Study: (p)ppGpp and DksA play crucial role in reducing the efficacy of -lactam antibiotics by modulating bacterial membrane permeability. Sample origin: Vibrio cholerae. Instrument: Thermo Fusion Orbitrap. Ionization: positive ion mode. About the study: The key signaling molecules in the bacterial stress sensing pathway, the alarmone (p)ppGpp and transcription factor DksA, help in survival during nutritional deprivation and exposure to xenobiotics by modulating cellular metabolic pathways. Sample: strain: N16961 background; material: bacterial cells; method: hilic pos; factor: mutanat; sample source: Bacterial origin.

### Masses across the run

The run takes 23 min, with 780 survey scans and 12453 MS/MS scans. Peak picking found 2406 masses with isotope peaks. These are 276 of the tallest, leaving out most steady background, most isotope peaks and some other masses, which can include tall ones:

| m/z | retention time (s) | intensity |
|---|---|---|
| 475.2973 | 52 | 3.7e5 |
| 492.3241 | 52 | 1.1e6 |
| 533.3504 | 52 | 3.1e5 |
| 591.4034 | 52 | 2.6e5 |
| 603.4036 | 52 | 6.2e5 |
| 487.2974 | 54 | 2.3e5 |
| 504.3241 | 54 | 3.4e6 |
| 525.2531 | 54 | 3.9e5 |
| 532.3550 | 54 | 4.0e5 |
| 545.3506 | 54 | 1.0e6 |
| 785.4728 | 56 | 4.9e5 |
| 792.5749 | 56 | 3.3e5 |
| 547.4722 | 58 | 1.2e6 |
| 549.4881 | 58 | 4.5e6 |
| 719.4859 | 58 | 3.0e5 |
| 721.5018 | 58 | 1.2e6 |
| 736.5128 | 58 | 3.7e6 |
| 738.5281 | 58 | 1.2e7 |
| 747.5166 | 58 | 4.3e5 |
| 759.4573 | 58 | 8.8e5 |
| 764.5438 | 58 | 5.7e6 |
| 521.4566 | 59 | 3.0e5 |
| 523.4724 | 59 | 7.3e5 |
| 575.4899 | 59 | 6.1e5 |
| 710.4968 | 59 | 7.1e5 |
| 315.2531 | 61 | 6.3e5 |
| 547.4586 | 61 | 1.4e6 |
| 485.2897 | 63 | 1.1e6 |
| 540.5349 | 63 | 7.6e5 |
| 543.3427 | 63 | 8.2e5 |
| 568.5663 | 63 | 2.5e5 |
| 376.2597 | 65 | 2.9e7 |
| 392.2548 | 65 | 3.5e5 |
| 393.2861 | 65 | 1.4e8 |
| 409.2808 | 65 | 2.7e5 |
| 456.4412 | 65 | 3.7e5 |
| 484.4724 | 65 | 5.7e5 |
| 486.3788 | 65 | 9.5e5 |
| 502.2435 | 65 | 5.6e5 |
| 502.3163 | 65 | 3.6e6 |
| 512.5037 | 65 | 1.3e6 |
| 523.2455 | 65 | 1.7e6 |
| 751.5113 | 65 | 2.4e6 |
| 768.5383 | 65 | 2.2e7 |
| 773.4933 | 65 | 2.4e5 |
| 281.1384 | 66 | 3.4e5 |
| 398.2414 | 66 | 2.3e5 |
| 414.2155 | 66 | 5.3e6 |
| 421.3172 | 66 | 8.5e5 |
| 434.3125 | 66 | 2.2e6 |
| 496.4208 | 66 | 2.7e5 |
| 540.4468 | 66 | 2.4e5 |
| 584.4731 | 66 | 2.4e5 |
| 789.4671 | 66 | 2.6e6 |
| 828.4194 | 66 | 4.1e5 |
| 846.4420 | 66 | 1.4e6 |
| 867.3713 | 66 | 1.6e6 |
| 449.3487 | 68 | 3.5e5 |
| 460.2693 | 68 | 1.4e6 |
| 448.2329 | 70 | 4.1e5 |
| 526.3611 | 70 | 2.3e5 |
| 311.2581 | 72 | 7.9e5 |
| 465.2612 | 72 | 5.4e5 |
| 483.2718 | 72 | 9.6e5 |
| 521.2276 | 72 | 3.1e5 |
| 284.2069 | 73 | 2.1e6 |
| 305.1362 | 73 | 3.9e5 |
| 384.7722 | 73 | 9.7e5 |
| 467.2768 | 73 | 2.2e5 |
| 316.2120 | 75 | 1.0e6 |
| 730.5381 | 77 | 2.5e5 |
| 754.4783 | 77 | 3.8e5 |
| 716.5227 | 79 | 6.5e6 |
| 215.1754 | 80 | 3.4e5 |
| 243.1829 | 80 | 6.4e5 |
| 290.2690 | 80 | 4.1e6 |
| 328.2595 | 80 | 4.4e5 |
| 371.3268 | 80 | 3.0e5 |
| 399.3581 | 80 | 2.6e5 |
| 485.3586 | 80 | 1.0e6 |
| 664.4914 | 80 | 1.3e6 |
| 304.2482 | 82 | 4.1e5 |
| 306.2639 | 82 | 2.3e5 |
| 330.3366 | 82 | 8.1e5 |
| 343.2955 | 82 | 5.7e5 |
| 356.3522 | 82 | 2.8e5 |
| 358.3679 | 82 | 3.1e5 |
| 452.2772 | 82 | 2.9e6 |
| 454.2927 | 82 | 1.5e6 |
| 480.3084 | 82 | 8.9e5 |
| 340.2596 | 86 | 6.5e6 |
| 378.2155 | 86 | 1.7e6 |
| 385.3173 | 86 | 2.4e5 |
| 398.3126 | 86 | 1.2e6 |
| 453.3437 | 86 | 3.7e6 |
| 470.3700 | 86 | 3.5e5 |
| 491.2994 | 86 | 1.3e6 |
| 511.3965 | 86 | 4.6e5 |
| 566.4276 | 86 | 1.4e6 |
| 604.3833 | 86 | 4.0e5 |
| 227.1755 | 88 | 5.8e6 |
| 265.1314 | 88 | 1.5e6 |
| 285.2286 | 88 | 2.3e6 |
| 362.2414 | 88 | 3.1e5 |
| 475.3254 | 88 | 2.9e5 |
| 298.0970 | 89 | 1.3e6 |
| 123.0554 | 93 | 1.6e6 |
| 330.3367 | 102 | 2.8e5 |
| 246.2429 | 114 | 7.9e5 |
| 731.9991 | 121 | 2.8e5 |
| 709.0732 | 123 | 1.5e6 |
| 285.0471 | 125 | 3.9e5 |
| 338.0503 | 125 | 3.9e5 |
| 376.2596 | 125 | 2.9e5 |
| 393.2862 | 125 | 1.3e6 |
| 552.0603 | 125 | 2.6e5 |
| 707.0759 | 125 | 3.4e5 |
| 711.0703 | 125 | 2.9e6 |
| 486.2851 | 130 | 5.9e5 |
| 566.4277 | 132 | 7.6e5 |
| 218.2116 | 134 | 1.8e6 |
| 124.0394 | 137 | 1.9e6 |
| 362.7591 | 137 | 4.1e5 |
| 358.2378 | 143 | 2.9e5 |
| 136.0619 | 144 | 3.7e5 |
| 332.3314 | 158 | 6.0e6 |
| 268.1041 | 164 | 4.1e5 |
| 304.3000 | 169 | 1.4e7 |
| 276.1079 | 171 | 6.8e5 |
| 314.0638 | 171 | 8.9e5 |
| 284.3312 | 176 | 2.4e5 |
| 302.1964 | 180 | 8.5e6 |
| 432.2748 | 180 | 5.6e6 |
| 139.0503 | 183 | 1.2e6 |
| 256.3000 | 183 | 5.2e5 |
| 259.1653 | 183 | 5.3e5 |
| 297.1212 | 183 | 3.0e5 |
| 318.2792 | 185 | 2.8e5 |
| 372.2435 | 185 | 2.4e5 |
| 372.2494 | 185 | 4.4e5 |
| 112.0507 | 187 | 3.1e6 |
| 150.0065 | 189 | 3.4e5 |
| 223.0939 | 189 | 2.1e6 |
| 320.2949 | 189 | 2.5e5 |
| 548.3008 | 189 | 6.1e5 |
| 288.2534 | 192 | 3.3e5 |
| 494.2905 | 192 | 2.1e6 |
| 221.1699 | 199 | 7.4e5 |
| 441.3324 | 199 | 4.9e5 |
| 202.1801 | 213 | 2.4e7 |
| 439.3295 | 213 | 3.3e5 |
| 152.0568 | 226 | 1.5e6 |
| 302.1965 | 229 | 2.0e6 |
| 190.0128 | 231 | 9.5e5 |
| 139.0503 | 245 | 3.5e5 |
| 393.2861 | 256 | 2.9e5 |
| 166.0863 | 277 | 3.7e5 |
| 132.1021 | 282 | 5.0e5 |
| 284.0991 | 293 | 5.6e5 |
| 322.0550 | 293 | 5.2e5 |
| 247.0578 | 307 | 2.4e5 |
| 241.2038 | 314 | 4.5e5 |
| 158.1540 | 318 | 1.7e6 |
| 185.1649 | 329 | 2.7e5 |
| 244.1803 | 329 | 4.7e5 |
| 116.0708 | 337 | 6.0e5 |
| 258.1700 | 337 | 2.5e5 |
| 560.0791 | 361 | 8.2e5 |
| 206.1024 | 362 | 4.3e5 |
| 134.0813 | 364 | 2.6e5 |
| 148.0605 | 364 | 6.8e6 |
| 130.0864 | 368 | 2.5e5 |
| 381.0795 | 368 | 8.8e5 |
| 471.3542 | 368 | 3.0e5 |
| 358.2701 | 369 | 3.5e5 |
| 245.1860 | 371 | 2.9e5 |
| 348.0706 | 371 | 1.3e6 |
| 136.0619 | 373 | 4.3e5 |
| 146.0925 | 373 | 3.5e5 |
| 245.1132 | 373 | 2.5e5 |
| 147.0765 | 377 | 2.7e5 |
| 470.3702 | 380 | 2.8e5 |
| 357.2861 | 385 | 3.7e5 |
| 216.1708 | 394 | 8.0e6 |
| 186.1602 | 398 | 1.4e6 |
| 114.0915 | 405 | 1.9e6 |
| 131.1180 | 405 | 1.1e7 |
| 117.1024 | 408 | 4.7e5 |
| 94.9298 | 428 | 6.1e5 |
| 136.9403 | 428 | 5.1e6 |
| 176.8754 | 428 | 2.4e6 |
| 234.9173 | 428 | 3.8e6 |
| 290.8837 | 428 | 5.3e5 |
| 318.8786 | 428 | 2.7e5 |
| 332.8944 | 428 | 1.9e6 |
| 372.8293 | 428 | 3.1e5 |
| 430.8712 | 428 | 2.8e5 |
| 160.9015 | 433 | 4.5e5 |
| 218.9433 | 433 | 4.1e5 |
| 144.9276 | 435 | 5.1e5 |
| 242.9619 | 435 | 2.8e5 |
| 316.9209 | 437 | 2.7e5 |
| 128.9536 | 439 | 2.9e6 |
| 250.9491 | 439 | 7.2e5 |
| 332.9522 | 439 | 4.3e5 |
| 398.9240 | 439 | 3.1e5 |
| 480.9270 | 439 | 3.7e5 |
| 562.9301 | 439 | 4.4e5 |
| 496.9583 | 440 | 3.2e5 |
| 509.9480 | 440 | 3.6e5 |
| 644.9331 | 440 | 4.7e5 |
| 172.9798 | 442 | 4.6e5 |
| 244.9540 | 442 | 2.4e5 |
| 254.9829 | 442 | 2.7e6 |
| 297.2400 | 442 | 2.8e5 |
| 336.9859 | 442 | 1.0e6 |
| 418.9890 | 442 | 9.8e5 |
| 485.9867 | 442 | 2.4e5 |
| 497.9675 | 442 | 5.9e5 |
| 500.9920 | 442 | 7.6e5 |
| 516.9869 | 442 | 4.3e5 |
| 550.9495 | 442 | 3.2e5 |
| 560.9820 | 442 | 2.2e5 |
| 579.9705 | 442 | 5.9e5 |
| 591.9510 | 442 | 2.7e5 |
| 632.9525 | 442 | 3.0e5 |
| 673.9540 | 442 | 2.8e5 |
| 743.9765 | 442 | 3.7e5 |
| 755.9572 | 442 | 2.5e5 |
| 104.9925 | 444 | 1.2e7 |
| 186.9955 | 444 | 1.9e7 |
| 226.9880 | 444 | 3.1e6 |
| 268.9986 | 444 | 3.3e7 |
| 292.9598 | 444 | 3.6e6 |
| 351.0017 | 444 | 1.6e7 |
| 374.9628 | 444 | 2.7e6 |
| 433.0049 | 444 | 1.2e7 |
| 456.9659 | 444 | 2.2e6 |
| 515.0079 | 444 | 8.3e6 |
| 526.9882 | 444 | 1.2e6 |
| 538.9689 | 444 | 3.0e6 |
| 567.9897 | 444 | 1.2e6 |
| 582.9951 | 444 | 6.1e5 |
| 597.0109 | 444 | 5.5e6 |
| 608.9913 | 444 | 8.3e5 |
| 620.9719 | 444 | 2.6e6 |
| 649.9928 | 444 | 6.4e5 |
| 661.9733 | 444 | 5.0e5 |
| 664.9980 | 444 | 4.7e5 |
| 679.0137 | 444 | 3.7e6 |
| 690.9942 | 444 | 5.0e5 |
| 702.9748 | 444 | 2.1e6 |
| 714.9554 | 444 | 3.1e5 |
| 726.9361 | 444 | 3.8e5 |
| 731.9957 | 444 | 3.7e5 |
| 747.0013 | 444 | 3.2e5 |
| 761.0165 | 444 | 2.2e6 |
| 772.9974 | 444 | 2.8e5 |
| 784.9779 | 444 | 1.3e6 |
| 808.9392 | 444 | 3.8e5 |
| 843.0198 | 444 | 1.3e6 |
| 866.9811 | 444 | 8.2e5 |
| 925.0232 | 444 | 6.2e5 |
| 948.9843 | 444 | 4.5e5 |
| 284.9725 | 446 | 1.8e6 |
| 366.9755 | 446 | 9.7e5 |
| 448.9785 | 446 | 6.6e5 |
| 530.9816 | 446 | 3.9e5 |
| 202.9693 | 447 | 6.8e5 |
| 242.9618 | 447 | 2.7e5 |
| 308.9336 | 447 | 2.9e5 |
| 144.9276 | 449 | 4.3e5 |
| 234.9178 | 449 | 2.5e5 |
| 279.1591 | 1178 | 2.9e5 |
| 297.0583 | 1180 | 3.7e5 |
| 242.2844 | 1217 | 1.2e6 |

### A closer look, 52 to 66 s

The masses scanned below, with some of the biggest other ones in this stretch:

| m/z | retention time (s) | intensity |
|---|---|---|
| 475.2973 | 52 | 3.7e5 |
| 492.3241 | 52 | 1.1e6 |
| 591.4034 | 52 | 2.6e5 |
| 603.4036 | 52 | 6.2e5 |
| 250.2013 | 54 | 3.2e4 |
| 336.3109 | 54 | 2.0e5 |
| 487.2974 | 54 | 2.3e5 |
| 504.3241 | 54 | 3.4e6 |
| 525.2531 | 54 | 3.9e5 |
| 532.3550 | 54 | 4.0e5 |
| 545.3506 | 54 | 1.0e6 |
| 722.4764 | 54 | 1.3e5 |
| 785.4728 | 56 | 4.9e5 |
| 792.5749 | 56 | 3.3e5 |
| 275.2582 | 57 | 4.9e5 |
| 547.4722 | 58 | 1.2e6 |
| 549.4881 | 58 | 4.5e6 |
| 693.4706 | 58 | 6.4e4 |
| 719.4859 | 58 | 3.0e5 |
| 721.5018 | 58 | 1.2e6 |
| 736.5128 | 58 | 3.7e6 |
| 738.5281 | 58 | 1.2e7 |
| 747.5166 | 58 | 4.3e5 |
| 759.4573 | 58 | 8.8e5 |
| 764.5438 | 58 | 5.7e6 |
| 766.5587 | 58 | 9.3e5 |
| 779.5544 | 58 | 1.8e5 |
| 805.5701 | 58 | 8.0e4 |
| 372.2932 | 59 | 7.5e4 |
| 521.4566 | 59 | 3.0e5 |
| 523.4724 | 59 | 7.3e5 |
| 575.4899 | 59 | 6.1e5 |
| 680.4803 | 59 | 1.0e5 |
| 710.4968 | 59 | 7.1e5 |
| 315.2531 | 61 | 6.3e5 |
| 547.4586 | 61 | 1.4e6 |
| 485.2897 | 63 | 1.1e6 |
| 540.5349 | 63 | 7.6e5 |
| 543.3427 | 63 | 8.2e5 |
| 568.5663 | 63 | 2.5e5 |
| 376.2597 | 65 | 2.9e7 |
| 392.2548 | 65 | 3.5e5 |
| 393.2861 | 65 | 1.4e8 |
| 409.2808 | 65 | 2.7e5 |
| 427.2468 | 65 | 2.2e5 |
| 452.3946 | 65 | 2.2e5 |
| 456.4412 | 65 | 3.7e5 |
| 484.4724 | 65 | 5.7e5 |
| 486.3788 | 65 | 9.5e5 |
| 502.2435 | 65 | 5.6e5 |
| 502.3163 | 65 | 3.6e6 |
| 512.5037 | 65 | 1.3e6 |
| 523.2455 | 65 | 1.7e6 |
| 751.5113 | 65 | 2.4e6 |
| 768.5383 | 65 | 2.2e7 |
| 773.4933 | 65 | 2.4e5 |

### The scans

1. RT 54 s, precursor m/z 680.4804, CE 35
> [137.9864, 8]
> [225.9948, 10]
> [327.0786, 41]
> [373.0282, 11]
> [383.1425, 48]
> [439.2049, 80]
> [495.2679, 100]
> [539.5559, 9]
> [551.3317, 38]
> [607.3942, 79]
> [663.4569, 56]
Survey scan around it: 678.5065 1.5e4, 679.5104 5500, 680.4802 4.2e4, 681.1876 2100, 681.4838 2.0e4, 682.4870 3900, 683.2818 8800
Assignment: Mass differences fit NH3 to 663.4569. Fragment formulas: 663.4569 C42H64O4P+, 607.3942 C38H56O4P+, 495.2679 C30H40O4P+, 439.2049 C26H32O4P+, 383.1425 C22H24O4P+, 327.0786 C18H16O4P+. Likely Tris(2,4-di-tert-butylphenyl)phosphate, CC(C)(C)c1ccc(OP(=O)(Oc2ccc(C(C)(C)C)cc2C(C)(C)C)Oc2ccc(C(C)(C)C)cc2C(C)(C)C)c(C(C)(C)C)c1 (C42H63O4P, [M+NH4]+). Estimated probability 0.83. Class: Organic phosphoric acids and derivatives.
Chance of each structure for C42H63O4P [M+NH4]+:
  Tris(2,4-di-tert-butylphenyl)phosphate, CC(C)(C)c1ccc(OP(=O)(Oc2ccc(C(C)(C)C)cc2C(C)(C)C)Oc2ccc(C(C)(C)C)cc2C(C)(C)C)c(C(C)(C)C)c1 (0.83)
  not listed (0.17)

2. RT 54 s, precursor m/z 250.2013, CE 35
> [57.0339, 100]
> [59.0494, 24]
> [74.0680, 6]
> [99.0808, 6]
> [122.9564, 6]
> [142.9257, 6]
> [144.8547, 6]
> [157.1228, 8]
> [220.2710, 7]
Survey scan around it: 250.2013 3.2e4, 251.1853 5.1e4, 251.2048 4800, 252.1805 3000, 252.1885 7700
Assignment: Likely formula C12H24O4 ([M+NH4]+, ion C12H28NO4+). Estimated probability 0.80. Class: Organooxygen compounds.
Chance of each structure for C12H24O4 [M+NH4]+:
  C=CCOCC(C)OCC(C)OCC(C)O (0.25)
  2-[2-(2-prop-2-enoxypropoxy)propoxy]propan-1-ol, C=CCOC(C)COC(C)COC(C)CO (0.10)
  not listed (0.65)

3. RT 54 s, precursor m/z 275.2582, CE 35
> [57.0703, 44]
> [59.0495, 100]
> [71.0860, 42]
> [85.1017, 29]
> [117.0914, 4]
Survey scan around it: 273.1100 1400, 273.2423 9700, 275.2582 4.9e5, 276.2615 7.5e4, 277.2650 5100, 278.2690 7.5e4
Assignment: Assigned ions: 71.0860 C5H11+, 59.0495 C3H7O+, 57.0703 C4H9+. Likely formula C16H34O3 ([M+H]+, ion C16H35O3+). Estimated probability 0.99.
Chance of each structure for C16H34O3 [M+H]+:
  1-(1-decoxypropan-2-yloxy)propan-2-ol, CCCCCCCCCCOCC(C)OCC(C)O (0.11)
  CC(C)CCCC(C)CCOCC(C)OCC(C)O (in silico) (0.08)
  not listed (0.81)

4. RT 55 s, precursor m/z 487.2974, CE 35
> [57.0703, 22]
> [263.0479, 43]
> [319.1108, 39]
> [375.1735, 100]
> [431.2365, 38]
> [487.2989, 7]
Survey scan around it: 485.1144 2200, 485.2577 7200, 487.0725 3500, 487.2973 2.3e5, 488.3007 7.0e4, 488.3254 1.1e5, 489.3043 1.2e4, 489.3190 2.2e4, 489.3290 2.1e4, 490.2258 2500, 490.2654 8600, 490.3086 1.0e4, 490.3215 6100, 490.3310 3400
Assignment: Mass differences fit C4H8 to 431.2365. Fragments: 431.2365 C25H36O4P+, 375.1735 C21H28O4P+, 319.1108 C17H20O4P+, 263.0479 C13H12O4P+. Tentatively CC(C)(C)c1cc2c(c(C(C)(C)C)c1)OP(=O)(O)Oc1c(cc(C(C)(C)C)cc1C(C)(C)C)C2 (C29H43O4P, [M+H]+). Estimated probability 0.54.
Chance of each structure for C29H43O4P [M+H]+:
  CC(C)(C)c1cc2c(c(C(C)(C)C)c1)OP(=O)(O)Oc1c(cc(C(C)(C)C)cc1C(C)(C)C)C2 (0.54)
  CC(C)(C)c1ccc2c(C(C)(C)C)c1Cc1c(C(C)(C)C)ccc(c1C(C)(C)C)OP(=O)(O)O2 (0.04)
  COP1(=O)Oc2c(cc(C(C)(C)C)cc2C(C)(C)C)-c2cc(C(C)(C)C)cc(C(C)(C)C)c2O1 (0.04)
  CC(C)(C)c1cc2c(c(C(C)(C)C)c1)Cc1c(cc(C(C)(C)C)cc1C(C)(C)C)OP(=O)(O)O2 (0.04)
  not listed (0.34)

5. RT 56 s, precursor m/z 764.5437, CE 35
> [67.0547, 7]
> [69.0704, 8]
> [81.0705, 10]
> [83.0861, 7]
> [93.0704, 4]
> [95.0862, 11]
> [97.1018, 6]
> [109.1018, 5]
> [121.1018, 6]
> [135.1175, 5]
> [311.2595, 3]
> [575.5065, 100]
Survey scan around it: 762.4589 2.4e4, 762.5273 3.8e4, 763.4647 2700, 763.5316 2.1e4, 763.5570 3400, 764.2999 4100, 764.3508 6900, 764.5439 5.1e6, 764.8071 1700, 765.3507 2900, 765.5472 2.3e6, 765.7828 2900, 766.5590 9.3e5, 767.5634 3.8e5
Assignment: PG 34:2, C40H75O10P, [M+NH4]+; phosphatidylglycerol (or its isomer BMP) by its class-specific fragments. Sum composition; the individual chains are not resolved.

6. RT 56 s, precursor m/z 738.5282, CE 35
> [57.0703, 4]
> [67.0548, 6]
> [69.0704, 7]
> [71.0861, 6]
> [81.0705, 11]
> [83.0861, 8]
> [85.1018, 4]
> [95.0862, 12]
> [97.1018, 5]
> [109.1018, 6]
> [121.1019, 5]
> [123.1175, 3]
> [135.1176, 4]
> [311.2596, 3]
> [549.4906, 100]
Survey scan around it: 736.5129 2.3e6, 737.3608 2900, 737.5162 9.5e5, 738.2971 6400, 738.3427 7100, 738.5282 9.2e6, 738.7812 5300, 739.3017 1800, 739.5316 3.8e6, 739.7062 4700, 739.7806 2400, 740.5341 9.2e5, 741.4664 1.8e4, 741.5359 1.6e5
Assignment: Assigned product ions: 549.4906 C35H65O4+, 95.0862 C7H11+. Level 3: PG 32:1 | C38H73O10P | [M+NH4]+.

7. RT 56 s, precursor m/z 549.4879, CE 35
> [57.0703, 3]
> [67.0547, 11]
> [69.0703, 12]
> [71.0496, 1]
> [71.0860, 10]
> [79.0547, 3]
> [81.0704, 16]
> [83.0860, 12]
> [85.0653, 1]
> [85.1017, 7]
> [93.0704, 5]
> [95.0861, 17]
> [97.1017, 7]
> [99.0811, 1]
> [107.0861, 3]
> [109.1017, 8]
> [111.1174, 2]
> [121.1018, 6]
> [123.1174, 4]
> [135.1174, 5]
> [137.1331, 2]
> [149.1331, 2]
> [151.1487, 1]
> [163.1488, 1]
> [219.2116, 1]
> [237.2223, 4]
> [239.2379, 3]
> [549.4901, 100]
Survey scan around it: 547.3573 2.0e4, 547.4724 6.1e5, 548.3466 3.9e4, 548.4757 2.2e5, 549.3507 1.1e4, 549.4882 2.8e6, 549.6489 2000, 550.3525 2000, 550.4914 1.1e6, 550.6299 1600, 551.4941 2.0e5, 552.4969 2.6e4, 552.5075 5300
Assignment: The ion is C35H65O4+. Estimated probability 1.00.

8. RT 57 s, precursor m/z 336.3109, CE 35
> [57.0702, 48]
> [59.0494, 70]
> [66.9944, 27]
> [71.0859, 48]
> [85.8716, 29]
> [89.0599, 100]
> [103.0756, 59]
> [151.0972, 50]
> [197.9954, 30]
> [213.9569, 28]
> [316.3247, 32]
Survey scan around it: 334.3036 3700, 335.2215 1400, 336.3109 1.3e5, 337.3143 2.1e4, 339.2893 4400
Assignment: Fragments: 151.0972 C6H15O4+, 103.0756 C5H11O2+, 71.0859 C5H11+, 59.0494 C3H7O+, 57.0702 C4H9+. [M+NH4]+ of C18H38O4; probably Triethylene Glycol Monododecyl Ether, CCCCCCCCCCCCOCCOCCOCCO or a near isomer. Estimated probability 0.75. Class: Organooxygen compounds.
Chance of each structure for C18H38O4 [M+NH4]+:
  Triethylene Glycol Monododecyl Ether, CCCCCCCCCCCCOCCOCCOCCO (0.46)
  not listed (0.54)

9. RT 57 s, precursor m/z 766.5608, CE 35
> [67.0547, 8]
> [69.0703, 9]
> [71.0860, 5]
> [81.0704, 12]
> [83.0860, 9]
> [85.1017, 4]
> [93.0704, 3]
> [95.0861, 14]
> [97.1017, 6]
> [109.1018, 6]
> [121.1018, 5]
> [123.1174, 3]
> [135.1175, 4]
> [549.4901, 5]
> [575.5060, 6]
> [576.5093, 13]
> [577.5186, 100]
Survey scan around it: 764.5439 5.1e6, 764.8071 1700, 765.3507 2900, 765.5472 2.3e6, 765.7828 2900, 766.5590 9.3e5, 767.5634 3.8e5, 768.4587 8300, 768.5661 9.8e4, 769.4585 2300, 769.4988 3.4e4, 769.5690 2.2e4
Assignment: [M+NH4]+ of PG 34:1, C40H77O10P (rule-based lipid annotation). Only the total of carbons and double bonds is known.

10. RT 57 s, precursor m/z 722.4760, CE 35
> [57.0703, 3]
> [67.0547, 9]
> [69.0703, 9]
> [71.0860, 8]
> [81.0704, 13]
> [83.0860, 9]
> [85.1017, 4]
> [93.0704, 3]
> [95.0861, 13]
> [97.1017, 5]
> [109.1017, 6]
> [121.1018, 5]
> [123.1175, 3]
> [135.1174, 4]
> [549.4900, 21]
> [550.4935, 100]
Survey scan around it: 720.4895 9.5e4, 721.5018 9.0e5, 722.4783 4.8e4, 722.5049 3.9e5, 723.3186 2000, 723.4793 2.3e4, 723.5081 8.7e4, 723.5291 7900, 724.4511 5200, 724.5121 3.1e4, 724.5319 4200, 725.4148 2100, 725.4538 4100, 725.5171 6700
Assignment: Unknown. The spectrum may be mixed.

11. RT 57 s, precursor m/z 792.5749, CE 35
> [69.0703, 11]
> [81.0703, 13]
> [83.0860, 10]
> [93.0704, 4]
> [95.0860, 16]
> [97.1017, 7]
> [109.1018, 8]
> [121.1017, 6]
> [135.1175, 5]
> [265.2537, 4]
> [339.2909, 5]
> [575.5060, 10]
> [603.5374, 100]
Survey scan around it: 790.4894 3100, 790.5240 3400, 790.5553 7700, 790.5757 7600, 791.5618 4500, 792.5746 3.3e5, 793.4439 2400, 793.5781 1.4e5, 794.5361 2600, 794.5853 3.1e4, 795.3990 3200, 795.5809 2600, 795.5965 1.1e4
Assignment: [M+NH4]+ of PG 36:2, C42H79O10P (rule-based lipid annotation). Sum composition; the individual chains are not resolved.

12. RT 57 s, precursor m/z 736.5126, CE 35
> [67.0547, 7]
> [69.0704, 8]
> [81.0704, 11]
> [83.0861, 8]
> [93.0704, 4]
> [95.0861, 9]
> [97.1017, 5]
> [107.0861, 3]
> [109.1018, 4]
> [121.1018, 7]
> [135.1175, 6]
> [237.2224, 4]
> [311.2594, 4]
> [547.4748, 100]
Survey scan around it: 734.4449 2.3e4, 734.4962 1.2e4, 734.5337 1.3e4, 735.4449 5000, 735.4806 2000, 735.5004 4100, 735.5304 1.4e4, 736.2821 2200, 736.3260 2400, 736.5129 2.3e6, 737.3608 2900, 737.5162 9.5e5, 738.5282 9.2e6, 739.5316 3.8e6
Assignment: PG 32:2, C38H71O10P, [M+NH4]+; phosphatidylglycerol (or its isomer BMP) by its class-specific fragments. Sum composition; the individual chains are not resolved.

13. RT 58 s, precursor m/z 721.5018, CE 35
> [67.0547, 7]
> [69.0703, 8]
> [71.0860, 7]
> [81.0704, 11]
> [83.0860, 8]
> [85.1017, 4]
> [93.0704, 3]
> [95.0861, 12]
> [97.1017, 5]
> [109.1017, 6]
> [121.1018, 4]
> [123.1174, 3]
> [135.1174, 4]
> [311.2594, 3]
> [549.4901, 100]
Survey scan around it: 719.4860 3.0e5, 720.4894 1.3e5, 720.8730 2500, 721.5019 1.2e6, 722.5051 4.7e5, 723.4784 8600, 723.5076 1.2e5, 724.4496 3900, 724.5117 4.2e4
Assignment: Elutes with scan 6, and together they fit one molecule, C38H73O10P, as [M+NH4]+ there and [M+H]+ here. So this ion is probably C38H74O10P+.

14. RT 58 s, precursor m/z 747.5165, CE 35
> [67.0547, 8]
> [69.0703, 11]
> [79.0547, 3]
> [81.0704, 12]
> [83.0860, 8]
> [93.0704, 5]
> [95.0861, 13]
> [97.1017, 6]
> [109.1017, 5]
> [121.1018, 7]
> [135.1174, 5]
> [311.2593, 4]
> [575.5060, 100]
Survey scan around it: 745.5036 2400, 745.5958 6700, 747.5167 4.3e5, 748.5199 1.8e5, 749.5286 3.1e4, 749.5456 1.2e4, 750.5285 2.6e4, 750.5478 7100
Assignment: Elutes with scan 5, and the two masses fit one molecule, C40H75O10P, as [M+NH4]+ there and [M+H]+ here. The ion is then C40H76O10P+.

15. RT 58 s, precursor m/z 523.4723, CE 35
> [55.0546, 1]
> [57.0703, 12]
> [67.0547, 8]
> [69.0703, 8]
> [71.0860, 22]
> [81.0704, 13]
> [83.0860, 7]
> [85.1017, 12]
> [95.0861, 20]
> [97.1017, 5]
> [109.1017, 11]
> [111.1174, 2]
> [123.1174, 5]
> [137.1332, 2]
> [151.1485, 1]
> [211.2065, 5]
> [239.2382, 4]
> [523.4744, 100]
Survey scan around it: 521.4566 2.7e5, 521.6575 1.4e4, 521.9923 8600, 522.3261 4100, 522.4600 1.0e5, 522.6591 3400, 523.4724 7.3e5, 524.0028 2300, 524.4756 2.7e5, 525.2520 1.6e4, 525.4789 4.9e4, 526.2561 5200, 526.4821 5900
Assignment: The ion is C33H63O4+. Estimated probability 1.00. Class: Glycerolipids.

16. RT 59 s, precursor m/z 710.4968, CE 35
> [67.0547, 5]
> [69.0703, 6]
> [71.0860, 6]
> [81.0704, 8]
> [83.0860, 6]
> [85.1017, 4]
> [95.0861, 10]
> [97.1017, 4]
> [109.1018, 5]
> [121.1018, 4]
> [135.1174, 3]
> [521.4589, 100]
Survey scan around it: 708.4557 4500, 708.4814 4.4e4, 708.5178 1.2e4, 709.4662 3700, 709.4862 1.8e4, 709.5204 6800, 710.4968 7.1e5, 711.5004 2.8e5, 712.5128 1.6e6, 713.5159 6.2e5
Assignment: Fragment formulas: 521.4589 C33H61O4+, 95.0861 C7H11+, 81.0704 C6H9+. Lipid: PG 30:1 (C36H69O10P, [M+NH4]+).

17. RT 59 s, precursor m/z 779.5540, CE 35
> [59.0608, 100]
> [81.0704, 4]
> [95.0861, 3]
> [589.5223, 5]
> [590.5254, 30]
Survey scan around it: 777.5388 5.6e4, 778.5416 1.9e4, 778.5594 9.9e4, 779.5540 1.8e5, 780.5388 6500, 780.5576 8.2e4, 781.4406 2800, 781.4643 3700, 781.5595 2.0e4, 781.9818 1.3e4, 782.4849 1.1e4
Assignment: The ion is C40H80N2O10P+. Another ion of the same compound would help confirm this. Estimated probability 0.93.

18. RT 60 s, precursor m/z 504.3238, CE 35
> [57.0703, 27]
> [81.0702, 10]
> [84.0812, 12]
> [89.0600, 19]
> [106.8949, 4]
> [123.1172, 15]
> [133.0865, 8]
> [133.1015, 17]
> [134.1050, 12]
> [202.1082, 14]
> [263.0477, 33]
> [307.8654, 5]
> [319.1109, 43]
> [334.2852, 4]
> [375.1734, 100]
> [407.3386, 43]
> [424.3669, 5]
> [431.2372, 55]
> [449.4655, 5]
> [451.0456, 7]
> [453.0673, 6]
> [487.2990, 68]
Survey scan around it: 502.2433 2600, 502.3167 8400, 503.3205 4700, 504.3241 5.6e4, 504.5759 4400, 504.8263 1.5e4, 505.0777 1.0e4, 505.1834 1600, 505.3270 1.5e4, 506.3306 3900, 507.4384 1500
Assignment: Appears at about the same time as scan 4, and the two masses fit one molecule, C29H43O4P, as [M+H]+ there and [M+NH4]+ here. Mass differences fit NH3 to 487.2990. Tentatively CC(C)(C)c1cc2c(c(C(C)(C)C)c1)OP(=O)(O)Oc1c(cc(C(C)(C)C)cc1C(C)(C)C)C2 (C29H43O4P, [M+NH4]+). A better scan would help confirm this. Estimated probability 0.57.
Chance of each structure for C29H43O4P [M+NH4]+:
  CC(C)(C)c1cc2c(c(C(C)(C)C)c1)OP(=O)(O)Oc1c(cc(C(C)(C)C)cc1C(C)(C)C)C2 (0.57)
  not listed (0.43)

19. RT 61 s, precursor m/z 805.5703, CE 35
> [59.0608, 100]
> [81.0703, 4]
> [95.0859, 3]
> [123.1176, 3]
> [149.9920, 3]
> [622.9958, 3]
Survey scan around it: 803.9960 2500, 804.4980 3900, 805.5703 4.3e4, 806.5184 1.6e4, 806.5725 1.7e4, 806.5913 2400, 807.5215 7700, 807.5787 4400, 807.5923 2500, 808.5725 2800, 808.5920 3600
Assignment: Fragments: 81.0703 C6H9+, 59.0608 C2H7N2+. Ion formula probably C42H82N2O10P+. Estimated probability 0.63.

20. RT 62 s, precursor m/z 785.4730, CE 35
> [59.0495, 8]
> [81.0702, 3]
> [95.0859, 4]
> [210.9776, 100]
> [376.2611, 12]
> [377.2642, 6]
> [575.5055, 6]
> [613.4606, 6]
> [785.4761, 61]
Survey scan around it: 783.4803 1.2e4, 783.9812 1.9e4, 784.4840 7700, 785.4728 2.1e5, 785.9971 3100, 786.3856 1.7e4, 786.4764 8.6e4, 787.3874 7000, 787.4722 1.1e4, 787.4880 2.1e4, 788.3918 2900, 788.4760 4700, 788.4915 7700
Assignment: Comes out with scan 5, and the two masses fit one molecule, C40H75O10P, as [M+NH4]+ there and [M+K]+ here. The ion is then C40H75KO10P+.

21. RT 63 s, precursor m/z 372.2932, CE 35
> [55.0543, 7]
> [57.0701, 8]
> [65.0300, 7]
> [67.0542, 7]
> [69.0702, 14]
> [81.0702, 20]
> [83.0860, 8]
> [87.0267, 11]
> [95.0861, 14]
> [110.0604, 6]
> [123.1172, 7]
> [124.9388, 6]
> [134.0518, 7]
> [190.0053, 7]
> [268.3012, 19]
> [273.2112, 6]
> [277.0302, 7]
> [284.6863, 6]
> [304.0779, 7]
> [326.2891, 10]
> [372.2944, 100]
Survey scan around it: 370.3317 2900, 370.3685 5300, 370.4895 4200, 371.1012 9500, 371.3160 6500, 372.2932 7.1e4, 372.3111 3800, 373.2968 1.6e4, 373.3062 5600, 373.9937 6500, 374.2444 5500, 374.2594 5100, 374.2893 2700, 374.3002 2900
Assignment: Mass differences fit CH2O2 to 326.2891. Ion formula probably C21H42NO2S+. This spectrum alone may not be enough to confirm it. Estimated probability 0.70.
Chance of each structure for C21H41NO2S [M+H]+:
  CCCCCCCCCCCCCCCCCC1NC(C(=O)O)CS1 (in silico) (0.14)
  not listed (0.86)

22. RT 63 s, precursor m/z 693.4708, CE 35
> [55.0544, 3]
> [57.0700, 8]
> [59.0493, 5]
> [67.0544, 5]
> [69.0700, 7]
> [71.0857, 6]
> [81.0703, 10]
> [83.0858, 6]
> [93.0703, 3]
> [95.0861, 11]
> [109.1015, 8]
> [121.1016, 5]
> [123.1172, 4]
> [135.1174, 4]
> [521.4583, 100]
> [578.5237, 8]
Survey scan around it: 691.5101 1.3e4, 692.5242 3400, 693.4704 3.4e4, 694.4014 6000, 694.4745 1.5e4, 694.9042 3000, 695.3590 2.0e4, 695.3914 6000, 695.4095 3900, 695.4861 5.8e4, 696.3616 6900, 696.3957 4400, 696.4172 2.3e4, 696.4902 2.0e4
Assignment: Comes out with scan 16, and together they fit one molecule, C36H69O10P, as [M+NH4]+ there and [M+H]+ here. That would make the ion C36H70O10P+.

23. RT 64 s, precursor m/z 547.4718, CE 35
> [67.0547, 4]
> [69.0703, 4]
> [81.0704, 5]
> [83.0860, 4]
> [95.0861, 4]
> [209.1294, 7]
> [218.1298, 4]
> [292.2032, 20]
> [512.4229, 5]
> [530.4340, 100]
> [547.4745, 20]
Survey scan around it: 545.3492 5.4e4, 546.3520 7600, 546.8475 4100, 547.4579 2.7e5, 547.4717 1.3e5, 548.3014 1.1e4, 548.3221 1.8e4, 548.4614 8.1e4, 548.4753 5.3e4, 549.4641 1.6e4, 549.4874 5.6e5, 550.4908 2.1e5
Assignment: The ion is C35H63O4+. A better scan would help confirm this. The spectrum may be mixed.

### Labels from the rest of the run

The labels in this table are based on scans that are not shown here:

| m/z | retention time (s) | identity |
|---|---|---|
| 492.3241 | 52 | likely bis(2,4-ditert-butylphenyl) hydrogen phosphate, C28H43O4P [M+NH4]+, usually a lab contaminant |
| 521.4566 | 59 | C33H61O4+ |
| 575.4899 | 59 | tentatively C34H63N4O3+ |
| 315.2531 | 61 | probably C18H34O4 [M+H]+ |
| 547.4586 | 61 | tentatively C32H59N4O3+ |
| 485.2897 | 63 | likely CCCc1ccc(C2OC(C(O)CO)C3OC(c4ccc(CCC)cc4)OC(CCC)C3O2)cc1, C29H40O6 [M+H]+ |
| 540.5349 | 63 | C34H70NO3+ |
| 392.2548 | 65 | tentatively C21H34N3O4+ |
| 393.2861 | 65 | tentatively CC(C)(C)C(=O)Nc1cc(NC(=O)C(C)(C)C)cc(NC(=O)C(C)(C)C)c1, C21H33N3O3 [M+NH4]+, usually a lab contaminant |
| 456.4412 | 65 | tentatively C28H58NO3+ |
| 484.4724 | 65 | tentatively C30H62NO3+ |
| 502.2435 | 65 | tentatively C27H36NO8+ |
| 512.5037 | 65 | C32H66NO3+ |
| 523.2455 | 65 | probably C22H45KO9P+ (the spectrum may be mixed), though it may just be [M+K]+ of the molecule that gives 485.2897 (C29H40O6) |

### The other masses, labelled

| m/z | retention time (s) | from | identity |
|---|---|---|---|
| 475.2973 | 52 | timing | probably [M+H]+ of the molecule that gives 492.3241 (C28H43O4P), usually a lab contaminant |
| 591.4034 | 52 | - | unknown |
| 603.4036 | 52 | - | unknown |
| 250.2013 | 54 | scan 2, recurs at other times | probably C12H24O4 [M+NH4]+ (perhaps background, or a peak's tail) |
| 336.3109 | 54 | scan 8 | likely Triethylene Glycol Monododecyl Ether or an isomer, C18H38O4 [M+NH4]+, usually a lab contaminant |
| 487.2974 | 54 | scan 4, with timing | probably [M+H]+ of the molecule that gives 504.3241 (C29H43O4P), usually a lab contaminant |
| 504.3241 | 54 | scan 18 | tentatively CC(C)(C)c1cc2c(c(C(C)(C)C)c1)OP(=O)(O)Oc1c(cc(C(C)(C)C)cc1C(C)(C)C)C2, C29H43O4P [M+NH4]+, usually a lab contaminant |
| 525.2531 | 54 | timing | probably [M+K]+ of the molecule that gives 504.3241 (C29H43O4P), usually a lab contaminant |
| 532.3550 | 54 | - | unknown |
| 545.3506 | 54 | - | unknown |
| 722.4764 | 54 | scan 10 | unknown |
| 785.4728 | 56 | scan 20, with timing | probably [M+K]+ of the molecule that gives 764.5438 (PG 34:2 or its isomer BMP) |
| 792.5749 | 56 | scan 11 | PG 36:2 or its isomer BMP, C42H79O10P [M+NH4]+ |
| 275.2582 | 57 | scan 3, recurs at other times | probably C16H34O3 [M+H]+ (perhaps background, or a peak's tail) |
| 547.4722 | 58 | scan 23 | probably C35H63O4+ (the spectrum may be mixed) |
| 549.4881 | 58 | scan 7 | C35H65O4+ |
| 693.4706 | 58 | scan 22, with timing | probably [M+H]+ of the molecule that gives 710.4968 (PG 30:1 or its isomer BMP) |
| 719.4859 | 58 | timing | probably [M+H]+ of the molecule that gives 736.5128 (PG 32:2 or its isomer BMP) |
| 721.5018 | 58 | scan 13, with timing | probably [M+H]+ of the molecule that gives 738.5281 (PG 32:1 or its isomer BMP) |
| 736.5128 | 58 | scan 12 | PG 32:2 or its isomer BMP, C38H71O10P [M+NH4]+ |
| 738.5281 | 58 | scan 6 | PG 32:1 or its isomer BMP, C38H73O10P [M+NH4]+ |
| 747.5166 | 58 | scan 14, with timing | probably [M+H]+ of the molecule that gives 764.5438 (PG 34:2 or its isomer BMP) |
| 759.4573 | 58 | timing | probably [M+K]+ of the molecule that gives 738.5281 (PG 32:1 or its isomer BMP) |
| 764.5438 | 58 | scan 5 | PG 34:2 or its isomer BMP, C40H75O10P [M+NH4]+ |
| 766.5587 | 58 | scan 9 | PG 34:1 or its isomer BMP, C40H77O10P [M+NH4]+ |
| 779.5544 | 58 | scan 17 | probably C40H80N2O10P+ |
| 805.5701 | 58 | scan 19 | tentatively C42H82N2O10P+ |
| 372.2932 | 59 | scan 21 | tentatively C21H42NO2S+ |
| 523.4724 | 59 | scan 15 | C33H63O4+ |
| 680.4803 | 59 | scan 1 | likely Tris(2,4-di-tert-butylphenyl)phosphate, C42H63O4P [M+NH4]+, usually a lab contaminant |
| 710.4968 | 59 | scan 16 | PG 30:1 or its isomer BMP, C36H69O10P [M+NH4]+ |
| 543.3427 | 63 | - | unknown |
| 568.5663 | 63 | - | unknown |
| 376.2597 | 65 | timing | probably [M+H]+ of the molecule that gives 393.2861 (C21H33N3O3), usually a lab contaminant |
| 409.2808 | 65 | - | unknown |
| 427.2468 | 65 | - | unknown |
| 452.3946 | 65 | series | probably a PEG-type polymer or detergent, in a series 44.026 Da apart in neutral mass |
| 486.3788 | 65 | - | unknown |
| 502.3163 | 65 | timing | probably [M+NH4]+ of the molecule that gives 485.2897 (C29H40O6) |
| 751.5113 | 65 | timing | probably [2M+H]+ of the molecule that gives 393.2861 (C21H33N3O3), usually a lab contaminant |
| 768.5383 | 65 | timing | probably [2M+NH4]+ of the molecule that gives 393.2861 (C21H33N3O3), usually a lab contaminant |
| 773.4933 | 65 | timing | probably [2M+Na]+ of the molecule that gives 393.2861 (C21H33N3O3), usually a lab contaminant |

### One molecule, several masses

- At 52 s, 2 masses probably come from one molecule, likely bis(2,4-ditert-butylphenyl) hydrogen phosphate (C28H43O4P), usually a lab contaminant: 492.3241 [M+NH4]+ and 475.2973 [M+H]+.
- At 54 s, 3 masses probably come from one molecule, tentatively CC(C)(C)c1cc2c(c(C(C)(C)C)c1)OP(=O)(O)Oc1c(cc(C(C)(C)C)cc1C(C)(C)C)C2 (C29H43O4P), usually a lab contaminant: 504.3241 [M+NH4]+, 487.2974 [M+H]+ and 525.2531 [M+K]+.
- At 58 s, 3 masses probably come from one molecule, PG 32:1 or its isomer BMP (C38H73O10P): 738.5281 [M+NH4]+, 721.5018 [M+H]+ and 759.4573 [M+K]+.
- At 58 s, 3 masses probably come from one molecule, PG 34:2 or its isomer BMP (C40H75O10P): 764.5438 [M+NH4]+, 747.5166 [M+H]+ and 785.4728 [M+K]+.
- At 58 s, 2 masses probably come from one molecule, PG 32:2 or its isomer BMP (C38H71O10P): 736.5128 [M+NH4]+ and 719.4859 [M+H]+.
- At 59 s, 2 masses probably come from one molecule, PG 30:1 or its isomer BMP (C36H69O10P): 710.4968 [M+NH4]+ and 693.4706 [M+H]+.
- At 63 s, 2 masses probably come from one molecule, likely CCCc1ccc(C2OC(C(O)CO)C3OC(c4ccc(CCC)cc4)OC(CCC)C3O2)cc1 (C29H40O6): 485.2897 [M+H]+ and 502.3163 [M+NH4]+.
- At 65 s, 5 masses probably come from one molecule, tentatively CC(C)(C)C(=O)Nc1cc(NC(=O)C(C)(C)C)cc(NC(=O)C(C)(C)C)c1 (C21H33N3O3), usually a lab contaminant: 393.2861 [M+NH4]+, 376.2597 [M+H]+, 751.5113 [2M+H]+, 773.4933 [2M+Na]+ and 768.5383 [2M+NH4]+.